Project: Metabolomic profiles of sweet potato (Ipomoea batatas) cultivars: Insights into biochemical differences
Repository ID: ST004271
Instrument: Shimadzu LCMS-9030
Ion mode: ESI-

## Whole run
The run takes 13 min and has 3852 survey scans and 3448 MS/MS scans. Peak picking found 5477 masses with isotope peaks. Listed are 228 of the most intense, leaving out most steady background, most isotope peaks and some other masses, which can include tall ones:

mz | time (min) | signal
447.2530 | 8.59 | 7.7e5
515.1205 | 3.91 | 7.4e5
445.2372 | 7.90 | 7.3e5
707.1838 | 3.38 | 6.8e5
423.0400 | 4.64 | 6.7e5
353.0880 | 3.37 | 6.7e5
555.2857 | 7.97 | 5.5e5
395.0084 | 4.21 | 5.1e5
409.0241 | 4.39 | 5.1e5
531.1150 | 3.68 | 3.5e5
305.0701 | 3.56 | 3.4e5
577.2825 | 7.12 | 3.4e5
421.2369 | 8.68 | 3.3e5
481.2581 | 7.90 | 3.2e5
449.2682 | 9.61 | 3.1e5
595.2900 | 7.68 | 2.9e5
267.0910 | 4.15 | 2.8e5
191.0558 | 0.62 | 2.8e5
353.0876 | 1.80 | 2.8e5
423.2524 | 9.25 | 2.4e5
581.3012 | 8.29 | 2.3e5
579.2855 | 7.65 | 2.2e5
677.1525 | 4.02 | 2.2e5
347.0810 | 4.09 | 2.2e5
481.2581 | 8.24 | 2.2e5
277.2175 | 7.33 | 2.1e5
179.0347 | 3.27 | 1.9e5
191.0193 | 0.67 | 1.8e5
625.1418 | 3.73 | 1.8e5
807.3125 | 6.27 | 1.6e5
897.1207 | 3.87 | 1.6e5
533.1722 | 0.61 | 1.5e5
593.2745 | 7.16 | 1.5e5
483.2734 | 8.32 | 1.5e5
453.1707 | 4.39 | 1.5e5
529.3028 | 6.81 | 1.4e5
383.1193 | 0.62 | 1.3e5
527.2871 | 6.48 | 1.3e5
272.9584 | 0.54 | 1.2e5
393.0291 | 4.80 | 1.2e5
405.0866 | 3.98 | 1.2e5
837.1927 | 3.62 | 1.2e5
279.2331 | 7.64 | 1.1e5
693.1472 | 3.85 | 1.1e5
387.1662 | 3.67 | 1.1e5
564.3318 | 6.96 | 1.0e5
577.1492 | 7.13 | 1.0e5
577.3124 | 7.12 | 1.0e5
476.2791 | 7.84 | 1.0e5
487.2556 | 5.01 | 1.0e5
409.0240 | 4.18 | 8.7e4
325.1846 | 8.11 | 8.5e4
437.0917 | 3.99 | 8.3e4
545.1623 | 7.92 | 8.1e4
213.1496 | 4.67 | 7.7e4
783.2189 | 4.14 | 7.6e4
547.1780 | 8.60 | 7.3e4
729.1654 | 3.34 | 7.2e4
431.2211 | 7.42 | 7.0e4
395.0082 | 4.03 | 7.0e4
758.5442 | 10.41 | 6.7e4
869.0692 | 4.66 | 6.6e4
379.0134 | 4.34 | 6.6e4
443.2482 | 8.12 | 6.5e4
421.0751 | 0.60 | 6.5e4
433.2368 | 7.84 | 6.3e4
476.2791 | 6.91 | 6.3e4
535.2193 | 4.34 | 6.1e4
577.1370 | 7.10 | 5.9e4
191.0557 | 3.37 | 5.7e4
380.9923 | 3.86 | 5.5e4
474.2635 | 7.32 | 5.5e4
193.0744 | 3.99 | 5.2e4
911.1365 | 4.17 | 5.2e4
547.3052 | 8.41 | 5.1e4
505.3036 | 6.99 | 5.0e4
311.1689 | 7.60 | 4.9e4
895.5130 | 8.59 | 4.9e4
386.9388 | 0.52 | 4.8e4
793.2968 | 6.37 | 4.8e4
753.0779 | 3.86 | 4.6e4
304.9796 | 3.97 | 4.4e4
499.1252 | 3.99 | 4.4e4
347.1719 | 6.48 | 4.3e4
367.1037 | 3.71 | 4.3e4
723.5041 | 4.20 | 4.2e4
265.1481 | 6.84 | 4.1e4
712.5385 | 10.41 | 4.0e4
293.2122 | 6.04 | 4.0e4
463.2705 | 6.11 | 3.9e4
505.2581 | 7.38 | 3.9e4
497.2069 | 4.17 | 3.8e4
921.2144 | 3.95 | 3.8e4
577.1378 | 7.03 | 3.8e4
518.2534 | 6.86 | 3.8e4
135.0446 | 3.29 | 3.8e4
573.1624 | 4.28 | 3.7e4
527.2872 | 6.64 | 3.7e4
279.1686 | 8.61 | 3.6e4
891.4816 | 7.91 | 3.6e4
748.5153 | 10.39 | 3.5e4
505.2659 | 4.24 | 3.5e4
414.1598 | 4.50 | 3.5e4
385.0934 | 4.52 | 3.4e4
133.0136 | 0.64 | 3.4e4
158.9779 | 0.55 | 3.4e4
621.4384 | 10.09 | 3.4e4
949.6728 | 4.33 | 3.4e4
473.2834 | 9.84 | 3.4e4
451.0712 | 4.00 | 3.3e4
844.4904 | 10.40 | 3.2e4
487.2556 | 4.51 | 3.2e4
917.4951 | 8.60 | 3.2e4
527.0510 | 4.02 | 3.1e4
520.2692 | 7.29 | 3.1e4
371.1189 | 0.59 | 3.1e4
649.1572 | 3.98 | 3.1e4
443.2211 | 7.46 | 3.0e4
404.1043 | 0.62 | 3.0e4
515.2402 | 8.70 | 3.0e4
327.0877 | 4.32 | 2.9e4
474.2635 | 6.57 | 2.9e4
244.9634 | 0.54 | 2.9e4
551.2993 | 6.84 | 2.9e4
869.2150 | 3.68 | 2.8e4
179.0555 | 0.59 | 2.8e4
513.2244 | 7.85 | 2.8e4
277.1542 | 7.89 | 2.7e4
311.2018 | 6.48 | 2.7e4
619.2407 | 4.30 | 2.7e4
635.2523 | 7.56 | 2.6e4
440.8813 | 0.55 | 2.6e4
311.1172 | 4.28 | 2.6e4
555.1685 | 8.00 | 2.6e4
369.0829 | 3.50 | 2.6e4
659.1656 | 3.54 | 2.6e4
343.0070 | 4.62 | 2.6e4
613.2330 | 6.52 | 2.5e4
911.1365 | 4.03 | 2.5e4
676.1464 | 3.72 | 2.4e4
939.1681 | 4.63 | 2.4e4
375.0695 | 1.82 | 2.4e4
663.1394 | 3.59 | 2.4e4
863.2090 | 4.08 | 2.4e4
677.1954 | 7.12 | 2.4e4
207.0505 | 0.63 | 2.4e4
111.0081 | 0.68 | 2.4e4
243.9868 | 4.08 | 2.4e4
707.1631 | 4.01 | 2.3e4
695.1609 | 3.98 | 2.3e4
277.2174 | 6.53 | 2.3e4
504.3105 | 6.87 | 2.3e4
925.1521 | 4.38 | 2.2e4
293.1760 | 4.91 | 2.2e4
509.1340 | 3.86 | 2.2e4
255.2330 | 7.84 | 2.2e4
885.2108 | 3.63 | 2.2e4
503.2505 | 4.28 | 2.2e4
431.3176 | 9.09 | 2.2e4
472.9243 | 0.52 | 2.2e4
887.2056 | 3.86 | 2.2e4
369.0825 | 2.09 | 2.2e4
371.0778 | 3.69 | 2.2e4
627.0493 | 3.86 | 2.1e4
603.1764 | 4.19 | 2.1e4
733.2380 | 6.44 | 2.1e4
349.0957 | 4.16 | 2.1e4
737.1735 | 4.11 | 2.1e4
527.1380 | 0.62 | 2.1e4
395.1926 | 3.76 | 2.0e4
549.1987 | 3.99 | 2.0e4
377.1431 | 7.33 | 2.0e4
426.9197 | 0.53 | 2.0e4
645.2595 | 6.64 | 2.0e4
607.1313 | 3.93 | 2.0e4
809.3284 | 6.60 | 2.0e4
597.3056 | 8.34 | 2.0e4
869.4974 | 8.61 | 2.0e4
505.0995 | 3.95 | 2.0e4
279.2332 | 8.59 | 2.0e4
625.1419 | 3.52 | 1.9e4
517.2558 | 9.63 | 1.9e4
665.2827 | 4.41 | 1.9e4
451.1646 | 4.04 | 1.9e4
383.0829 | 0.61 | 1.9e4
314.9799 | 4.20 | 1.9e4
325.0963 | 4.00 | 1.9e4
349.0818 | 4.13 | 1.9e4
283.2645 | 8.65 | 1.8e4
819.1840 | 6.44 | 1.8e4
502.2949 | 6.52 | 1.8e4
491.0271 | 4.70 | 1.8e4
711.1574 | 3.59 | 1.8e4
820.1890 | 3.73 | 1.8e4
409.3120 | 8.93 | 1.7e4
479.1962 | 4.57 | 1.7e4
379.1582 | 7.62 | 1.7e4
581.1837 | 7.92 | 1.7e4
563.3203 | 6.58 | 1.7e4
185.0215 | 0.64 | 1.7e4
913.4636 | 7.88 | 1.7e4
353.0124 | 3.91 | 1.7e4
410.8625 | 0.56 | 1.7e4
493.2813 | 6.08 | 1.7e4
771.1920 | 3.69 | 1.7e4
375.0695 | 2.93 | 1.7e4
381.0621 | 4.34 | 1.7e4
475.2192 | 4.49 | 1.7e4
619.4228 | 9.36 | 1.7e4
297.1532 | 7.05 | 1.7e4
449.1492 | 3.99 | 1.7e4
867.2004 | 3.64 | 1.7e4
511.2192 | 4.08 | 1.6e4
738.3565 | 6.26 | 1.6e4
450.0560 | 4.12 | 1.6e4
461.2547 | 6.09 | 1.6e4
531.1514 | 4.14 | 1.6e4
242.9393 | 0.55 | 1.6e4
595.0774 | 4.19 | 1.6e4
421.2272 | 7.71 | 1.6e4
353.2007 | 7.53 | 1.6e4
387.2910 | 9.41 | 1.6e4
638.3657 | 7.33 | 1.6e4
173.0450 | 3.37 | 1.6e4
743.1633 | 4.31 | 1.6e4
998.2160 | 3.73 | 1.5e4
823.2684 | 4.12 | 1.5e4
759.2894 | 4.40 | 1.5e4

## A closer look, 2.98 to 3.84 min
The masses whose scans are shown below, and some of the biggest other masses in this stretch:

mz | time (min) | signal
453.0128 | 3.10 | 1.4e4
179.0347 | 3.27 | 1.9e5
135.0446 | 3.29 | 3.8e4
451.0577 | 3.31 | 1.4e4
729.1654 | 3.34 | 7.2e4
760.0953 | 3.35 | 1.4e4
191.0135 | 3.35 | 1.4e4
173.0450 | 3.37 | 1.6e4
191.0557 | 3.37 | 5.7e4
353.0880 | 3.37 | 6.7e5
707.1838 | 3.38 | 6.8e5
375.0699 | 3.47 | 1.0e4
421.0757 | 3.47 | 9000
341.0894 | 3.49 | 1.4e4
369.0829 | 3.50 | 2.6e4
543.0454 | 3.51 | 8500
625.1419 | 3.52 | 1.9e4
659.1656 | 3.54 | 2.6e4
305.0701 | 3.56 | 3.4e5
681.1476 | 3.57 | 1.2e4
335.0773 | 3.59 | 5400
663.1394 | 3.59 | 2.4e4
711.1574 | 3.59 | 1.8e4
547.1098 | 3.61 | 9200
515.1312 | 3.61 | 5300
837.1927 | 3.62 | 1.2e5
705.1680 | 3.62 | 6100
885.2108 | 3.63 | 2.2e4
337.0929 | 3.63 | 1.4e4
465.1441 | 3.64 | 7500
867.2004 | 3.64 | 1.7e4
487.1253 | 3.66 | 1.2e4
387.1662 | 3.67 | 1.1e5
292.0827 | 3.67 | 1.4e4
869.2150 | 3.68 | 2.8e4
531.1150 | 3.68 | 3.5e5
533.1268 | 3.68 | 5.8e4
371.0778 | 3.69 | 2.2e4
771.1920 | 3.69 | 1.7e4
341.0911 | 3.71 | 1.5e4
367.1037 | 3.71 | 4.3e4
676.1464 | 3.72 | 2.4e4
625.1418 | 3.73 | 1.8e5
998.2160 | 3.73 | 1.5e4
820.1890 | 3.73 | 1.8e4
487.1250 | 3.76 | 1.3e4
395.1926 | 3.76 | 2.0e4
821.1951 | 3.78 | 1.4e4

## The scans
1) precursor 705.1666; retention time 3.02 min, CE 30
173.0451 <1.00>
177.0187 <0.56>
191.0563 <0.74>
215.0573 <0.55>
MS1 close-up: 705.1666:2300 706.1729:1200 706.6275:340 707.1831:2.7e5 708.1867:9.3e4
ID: Tentative composition C32H33O18-.
Structure candidates for C32H34O18 [M-H]-, most likely first:
  O=C(OC1CC(O)(C(=O)O)CC(O)C1O)C1=Cc2cc(O)c(O)cc2C(c2ccc(O)c(O)c2)C1C(=O)OC1CC(O)(C(=O)O)CC(O)C1O, p=0.24
  not listed, p=0.76
Peak formulas, by exact mass:
  m/z 191.0563 C7H11O6-
  m/z 177.0187 C9H5O4-
  m/z 173.0451 C7H9O5-

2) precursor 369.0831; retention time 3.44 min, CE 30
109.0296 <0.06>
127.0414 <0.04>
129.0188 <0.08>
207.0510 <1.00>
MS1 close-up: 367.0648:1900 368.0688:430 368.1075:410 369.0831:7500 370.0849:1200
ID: C16H17O10-; most likely C16H18O10 as [M-H]-. No structure assigned.
Structure candidates for C16H18O10 [M-H]-, most likely first:
  O=C(C=Cc1ccc(O)c(O)c1)OC1CC(O)(C(=O)O)C(O)C(O)C1O, p=0.12
  O=C(C=Cc1ccc(O)c(O)c1)OC1C(O)C(O)CC(O)(C(=O)O)C1O (in silico), p=0.06
  not listed, p=0.82
Peak formulas, by exact mass:
  m/z 207.0510 C7H11O7-
  m/z 129.0188 C5H5O4-
  m/z 109.0296 C6H5O2-

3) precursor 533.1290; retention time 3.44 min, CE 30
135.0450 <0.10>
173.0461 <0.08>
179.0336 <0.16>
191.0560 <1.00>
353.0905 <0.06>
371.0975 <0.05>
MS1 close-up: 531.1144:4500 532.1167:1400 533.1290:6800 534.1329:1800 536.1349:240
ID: Ion formula C25H25O13-; adduct and structure open. Class: Organooxygen compounds.
Peak formulas, by exact mass:
  m/z 371.0975 C16H19O10-
  m/z 191.0560 C7H11O6-
  m/z 179.0336 C9H7O4-
  m/z 173.0461 C7H9O5-
  m/z 135.0450 C8H7O2-

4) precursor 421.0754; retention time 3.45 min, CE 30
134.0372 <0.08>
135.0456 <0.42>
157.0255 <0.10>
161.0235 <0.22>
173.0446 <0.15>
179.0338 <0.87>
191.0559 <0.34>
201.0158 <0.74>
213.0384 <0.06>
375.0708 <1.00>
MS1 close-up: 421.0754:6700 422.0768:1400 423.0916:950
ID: Ion formula C17H18NaO11-; adduct and structure open. Another ion of the same compound would help confirm this.
Peak formulas, by exact mass:
  m/z 375.0708 C16H16NaO9-
  m/z 213.0384 C7H10NaO6-
  m/z 201.0158 C9H6NaO4-
  m/z 191.0559 C7H11O6-
  m/z 179.0338 C9H7O4-
  m/z 173.0446 C7H9O5-
  m/z 161.0235 C9H5O3-
  m/z 135.0456 C8H7O2-

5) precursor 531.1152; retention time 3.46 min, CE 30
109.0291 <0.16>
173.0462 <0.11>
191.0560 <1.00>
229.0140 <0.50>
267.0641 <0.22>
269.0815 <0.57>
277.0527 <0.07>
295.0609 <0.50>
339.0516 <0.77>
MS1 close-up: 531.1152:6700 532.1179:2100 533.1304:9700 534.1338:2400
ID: C25H23O13-; most likely C25H24O13 as [M-H]-. No structure assigned.
Structure candidates for C25H24O13 [M-H]-, most likely first:
  O=C(O)CC1OCC(O)C(O)C1OC(=O)C1=Cc2cc(O)c(O)cc2C(c2ccc(O)c(O)c2)C1C(=O)O, p=0.50
  not listed, p=0.50
Peak formulas, by exact mass:
  m/z 339.0516 C18H11O7-
  m/z 295.0609 C17H11O5-
  m/z 269.0815 C16H13O4-
  m/z 267.0641 C16H11O4-
  m/z 191.0560 C7H11O6-
  m/z 173.0462 C7H9O5-
  m/z 109.0291 C6H5O2-

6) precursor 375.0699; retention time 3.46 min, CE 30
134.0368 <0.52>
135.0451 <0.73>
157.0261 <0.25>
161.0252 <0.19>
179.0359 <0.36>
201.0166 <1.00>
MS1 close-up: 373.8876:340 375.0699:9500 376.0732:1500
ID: Appears at about the same time as scan 4, whose fragments include this mass, so it may be a piece broken off in the ion source. Going by this scan only: Likely Chlorogenic Acid, O=C(C=Cc1ccc(O)c(O)c1)OC1CC(O)(C(=O)O)CC(O)C1O (C16H18O9, [M+Na-2H]-). Class: Cinnamic acids and derivatives. Another ion of the same compound would help confirm this.
Peak formulas, by exact mass:
  m/z 201.0166 C9H6NaO4-
  m/z 157.0261 C8H6NaO2-
  m/z 135.0451 C8H7O2- from *C=Cc1ccc(O)c(O)c1
  m/z 134.0368 C8H6O2-•

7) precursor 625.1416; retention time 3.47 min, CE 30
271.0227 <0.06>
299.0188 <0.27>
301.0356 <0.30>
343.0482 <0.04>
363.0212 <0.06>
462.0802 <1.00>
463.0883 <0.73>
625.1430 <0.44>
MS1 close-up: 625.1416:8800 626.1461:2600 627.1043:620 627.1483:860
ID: C27H29O17-; most likely C27H30O17 as [M-H]-. No structure assigned. Class: Flavonoids.
Structure candidates for C27H30O17 [M-H]-, most likely first:
  q-Gal-glu, O=c1c(OC2OC(CO)C(O)C(O)C2O)c(-c2ccc(O)c(O)c2)oc2cc(OC3OC(CO)C(O)C(O)C3O)cc(O)c12, p=0.46
  Linocinamarin, O=c1c(OC2OC(CO)C(O)C(O)C2O)c(-c2ccc(O)cc2)oc2c(OC3OC(CO)C(O)C(O)C3O)c(O)cc(O)c12, p=0.04
  not listed, p=0.50
Peak formulas, by exact mass:
  m/z 625.1430 C27H29O17- precursor
  m/z 463.0883 C21H19O12-
  m/z 462.0802 C21H18O12-•
  m/z 363.0212 C12H11O13-
  m/z 301.0356 C15H9O7-

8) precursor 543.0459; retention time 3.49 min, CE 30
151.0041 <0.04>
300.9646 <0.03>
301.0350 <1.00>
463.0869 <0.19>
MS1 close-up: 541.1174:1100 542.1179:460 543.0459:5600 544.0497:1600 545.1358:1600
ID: C21H19O15S-; most likely C21H20O15S as [M-H]-. No structure assigned. Class: Flavonoids.
Peak formulas, by exact mass:
  m/z 463.0869 C21H19O12-
  m/z 301.0350 C15H9O7-

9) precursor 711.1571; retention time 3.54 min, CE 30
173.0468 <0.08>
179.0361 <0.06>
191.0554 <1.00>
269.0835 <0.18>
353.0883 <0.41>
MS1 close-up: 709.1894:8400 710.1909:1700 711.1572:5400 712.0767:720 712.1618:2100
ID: Ion formula C34H31O17-; adduct and structure open.
Peak formulas, by exact mass:
  m/z 353.0883 C16H17O9-
  m/z 191.0554 C7H11O6-

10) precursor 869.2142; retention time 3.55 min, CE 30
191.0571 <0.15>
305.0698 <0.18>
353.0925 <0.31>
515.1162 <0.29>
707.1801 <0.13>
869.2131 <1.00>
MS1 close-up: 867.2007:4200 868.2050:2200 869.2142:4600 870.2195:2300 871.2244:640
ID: Tentative composition C41H41O21-. This scan alone may not settle the call.
Peak formulas, by exact mass:
  m/z 869.2131 C41H41O21- precursor
  m/z 515.1162 C25H23O12-
  m/z 353.0925 C9H21O14-

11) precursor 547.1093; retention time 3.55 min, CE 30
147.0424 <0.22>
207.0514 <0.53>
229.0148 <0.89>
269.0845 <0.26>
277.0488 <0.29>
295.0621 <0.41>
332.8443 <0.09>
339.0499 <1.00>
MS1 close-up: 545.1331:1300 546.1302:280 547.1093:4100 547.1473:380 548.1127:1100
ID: Ion formula C25H23O14-; adduct and structure open.
Peak formulas, by exact mass:
  m/z 339.0499 C18H11O7-
  m/z 295.0621 C17H11O5-
  m/z 277.0488 C17H9O4-
  m/z 207.0514 C7H11O7-

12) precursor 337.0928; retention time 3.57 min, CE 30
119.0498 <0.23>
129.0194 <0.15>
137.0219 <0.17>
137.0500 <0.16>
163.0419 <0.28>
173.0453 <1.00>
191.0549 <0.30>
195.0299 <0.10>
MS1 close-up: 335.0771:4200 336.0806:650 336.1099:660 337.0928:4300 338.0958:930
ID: Formula C16H18O8, ion [M-H]-. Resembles 4-P-Coumaroylquinic acid (O=C(C=Cc1ccc(O)cc1)OC1C(O)CC(O)(C(=O)O)CC1O) but not peak for peak; possibly an isomer. Class: Organooxygen compounds.
Peak formulas, by exact mass:
  m/z 191.0549 C7H11O6-
  m/z 173.0453 C7H9O5-
  m/z 119.0498 C8H7O-

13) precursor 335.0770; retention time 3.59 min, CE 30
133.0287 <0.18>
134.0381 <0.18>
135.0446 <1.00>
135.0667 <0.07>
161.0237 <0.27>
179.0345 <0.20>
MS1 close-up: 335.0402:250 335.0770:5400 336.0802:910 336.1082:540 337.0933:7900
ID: Ion formula C16H15O8-; adduct and structure open. Class: Cinnamic acids and derivatives.
Peak formulas, by exact mass:
  m/z 179.0345 C9H7O4-
  m/z 161.0237 C9H5O3-
  m/z 135.0446 C8H7O2-
  m/z 134.0381 C8H6O2-•
  m/z 133.0287 C8H5O2-

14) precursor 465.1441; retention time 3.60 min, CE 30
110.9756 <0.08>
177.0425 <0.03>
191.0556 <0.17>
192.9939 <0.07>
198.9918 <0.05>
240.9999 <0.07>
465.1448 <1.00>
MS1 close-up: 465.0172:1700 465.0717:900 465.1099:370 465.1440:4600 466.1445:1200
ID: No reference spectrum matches. Tentative formulas, best first: C21H26N2O8P-, score 0.23.

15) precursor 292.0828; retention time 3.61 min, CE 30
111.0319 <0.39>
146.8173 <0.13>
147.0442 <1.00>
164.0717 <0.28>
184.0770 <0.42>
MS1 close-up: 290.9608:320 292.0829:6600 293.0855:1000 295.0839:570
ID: C14H14NO6-; most likely C14H15NO6 as [M-H]-. No structure assigned. Class: Carboxylic acids and derivatives.
Structure candidates for C14H15NO6 [M-H]-, most likely first:
  O=C(CCC(=O)C(=O)O)NC(Cc1ccccc1)C(=O)O (in silico), p=0.09
  O=C(O)CCC(=O)C(=O)NC(Cc1ccccc1)C(=O)O (in silico), p=0.07
  not listed, p=0.84
Peak formulas, by exact mass:
  m/z 184.0770 C12H10NO-
  m/z 164.0717 C9H10NO2-
  m/z 147.0442 C9H7O2-
  m/z 111.0319 C5H5NO2-•

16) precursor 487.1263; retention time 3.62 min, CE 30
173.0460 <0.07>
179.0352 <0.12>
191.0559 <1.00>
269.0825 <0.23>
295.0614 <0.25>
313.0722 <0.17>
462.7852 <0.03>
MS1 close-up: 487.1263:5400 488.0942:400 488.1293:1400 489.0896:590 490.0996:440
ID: Ion formula C24H23O11-; adduct and structure open. May be an in-source fragment.
Peak formulas, by exact mass:
  m/z 313.0722 C17H13O6-
  m/z 295.0614 C17H11O5-
  m/z 269.0825 C16H13O4-
  m/z 191.0559 C7H11O6-
  m/z 179.0352 C9H7O4-
  m/z 173.0460 C7H9O5-

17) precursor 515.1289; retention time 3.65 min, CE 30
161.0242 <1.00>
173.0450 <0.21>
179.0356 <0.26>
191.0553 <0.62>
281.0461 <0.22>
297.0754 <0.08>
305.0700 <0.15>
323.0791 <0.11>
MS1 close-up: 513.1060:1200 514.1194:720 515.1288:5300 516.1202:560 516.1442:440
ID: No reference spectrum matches. Tentative formulas, best first: C17H28N2O14P-, score 0.10.

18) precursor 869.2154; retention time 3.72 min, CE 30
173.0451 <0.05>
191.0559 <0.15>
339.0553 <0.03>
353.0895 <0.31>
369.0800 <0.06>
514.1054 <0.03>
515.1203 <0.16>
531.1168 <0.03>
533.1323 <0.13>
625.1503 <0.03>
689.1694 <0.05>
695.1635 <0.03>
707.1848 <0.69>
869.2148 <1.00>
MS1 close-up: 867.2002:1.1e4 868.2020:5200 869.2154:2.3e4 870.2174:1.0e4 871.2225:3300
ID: Ion formula C41H41O21-; adduct and structure open.
Peak formulas, by exact mass:
  m/z 869.2148 C41H41O21- precursor
  m/z 707.1848 C32H35O18-
  m/z 625.1503 C38H25O9-
  m/z 515.1203 C25H23O12-
  m/z 369.0800 C16H17O10-
  m/z 191.0559 C7H11O6-
  m/z 173.0451 C7H9O5-

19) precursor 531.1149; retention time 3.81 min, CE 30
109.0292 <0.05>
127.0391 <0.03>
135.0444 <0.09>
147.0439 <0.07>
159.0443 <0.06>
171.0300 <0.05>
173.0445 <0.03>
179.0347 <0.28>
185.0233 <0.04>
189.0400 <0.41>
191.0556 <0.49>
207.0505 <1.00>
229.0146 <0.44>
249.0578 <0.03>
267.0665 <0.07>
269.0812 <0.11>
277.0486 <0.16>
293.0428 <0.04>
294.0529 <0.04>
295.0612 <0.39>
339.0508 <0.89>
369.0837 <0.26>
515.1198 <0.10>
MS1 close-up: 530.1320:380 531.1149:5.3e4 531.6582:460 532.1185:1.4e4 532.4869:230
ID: C25H23O13-; most likely C25H24O13 as [M-H]-. No structure assigned.
Structure candidates for C25H24O13 [M-H]-, most likely first:
  O=C(O)CC1OCC(O)C(O)C1OC(=O)C1=Cc2cc(O)c(O)cc2C(c2ccc(O)c(O)c2)C1C(=O)O, p=0.33
  not listed, p=0.67
Peak formulas, by exact mass:
  m/z 369.0837 C16H17O10-
  m/z 339.0508 C18H11O7-
  m/z 295.0612 C17H11O5-
  m/z 277.0486 C17H9O4-
  m/z 269.0812 C16H13O4-
  m/z 267.0665 C16H11O4-
  m/z 207.0505 C7H11O7-
  m/z 191.0556 C7H11O6-
  m/z 189.0400 C7H9O6-
  m/z 179.0347 C9H7O4-
  m/z 171.0300 C7H7O5-
  m/z 159.0443 C10H7O2-
  m/z 147.0439 C9H7O2-
  m/z 135.0444 C8H7O2-
  m/z 109.0292 C6H5O2-

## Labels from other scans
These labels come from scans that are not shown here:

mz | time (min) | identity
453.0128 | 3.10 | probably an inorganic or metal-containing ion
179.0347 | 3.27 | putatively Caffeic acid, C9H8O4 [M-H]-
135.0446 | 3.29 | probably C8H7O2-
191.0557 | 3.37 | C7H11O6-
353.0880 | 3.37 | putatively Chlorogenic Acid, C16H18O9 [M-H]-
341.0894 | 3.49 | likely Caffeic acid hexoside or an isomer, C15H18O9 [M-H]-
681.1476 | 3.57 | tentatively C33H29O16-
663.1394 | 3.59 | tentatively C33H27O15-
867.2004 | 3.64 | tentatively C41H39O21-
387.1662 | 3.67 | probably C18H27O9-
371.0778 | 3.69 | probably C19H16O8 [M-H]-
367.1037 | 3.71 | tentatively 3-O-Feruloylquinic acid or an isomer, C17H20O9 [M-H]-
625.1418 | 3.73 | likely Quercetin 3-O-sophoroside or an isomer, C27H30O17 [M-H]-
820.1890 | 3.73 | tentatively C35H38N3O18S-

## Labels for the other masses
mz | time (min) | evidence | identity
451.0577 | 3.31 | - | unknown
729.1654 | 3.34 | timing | probably [2M+Na-2H]- of the molecule that gives 353.0880 (putatively Chlorogenic Acid)
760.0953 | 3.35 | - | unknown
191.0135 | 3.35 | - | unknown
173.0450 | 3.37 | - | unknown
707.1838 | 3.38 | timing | probably [2M-H]- of the molecule that gives 353.0880 (putatively Chlorogenic Acid)
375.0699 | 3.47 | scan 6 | likely Chlorogenic Acid, C16H18O9 [M+Na-2H]-
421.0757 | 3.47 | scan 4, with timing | probably [M-H+HCOONa]- of the molecule that gives 375.0699 (likely Chlorogenic Acid)
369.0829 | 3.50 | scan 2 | probably C16H18O10 [M-H]-
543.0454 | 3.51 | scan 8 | probably C21H20O15S [M-H]-
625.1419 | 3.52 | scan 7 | probably C27H30O17 [M-H]-
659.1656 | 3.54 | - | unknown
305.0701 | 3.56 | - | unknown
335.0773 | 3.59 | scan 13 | C16H15O8-
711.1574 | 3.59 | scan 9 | C34H31O17-
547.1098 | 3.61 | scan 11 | C25H23O14-
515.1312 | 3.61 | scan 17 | unknown
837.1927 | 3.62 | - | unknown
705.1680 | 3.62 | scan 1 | tentatively C32H33O18-
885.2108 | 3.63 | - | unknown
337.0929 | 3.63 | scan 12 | tentatively 4-P-Coumaroylquinic acid or an isomer, C16H18O8 [M-H]-
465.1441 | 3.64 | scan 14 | unknown
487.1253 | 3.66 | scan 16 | probably C24H23O11-
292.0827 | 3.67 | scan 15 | probably C14H15NO6 [M-H]-
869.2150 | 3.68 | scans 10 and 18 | tentatively C41H41O21-
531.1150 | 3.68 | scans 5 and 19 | probably C25H24O13 [M-H]-
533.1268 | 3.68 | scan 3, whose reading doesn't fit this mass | unknown
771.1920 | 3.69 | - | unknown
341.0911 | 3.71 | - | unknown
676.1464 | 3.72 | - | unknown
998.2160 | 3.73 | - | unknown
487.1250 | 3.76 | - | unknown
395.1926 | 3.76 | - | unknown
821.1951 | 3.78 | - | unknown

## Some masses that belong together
- At 3.37 min, 3 masses probably come from one molecule, putatively Chlorogenic Acid (C16H18O9): 353.0880 [M-H]-, 707.1838 [2M-H]- and 729.1654 [2M+Na-2H]-.
- At 3.47 min, 2 masses probably come from one molecule, likely Chlorogenic Acid (C16H18O9): 375.0699 [M+Na-2H]- and 421.0757 [M-H+HCOONa]-.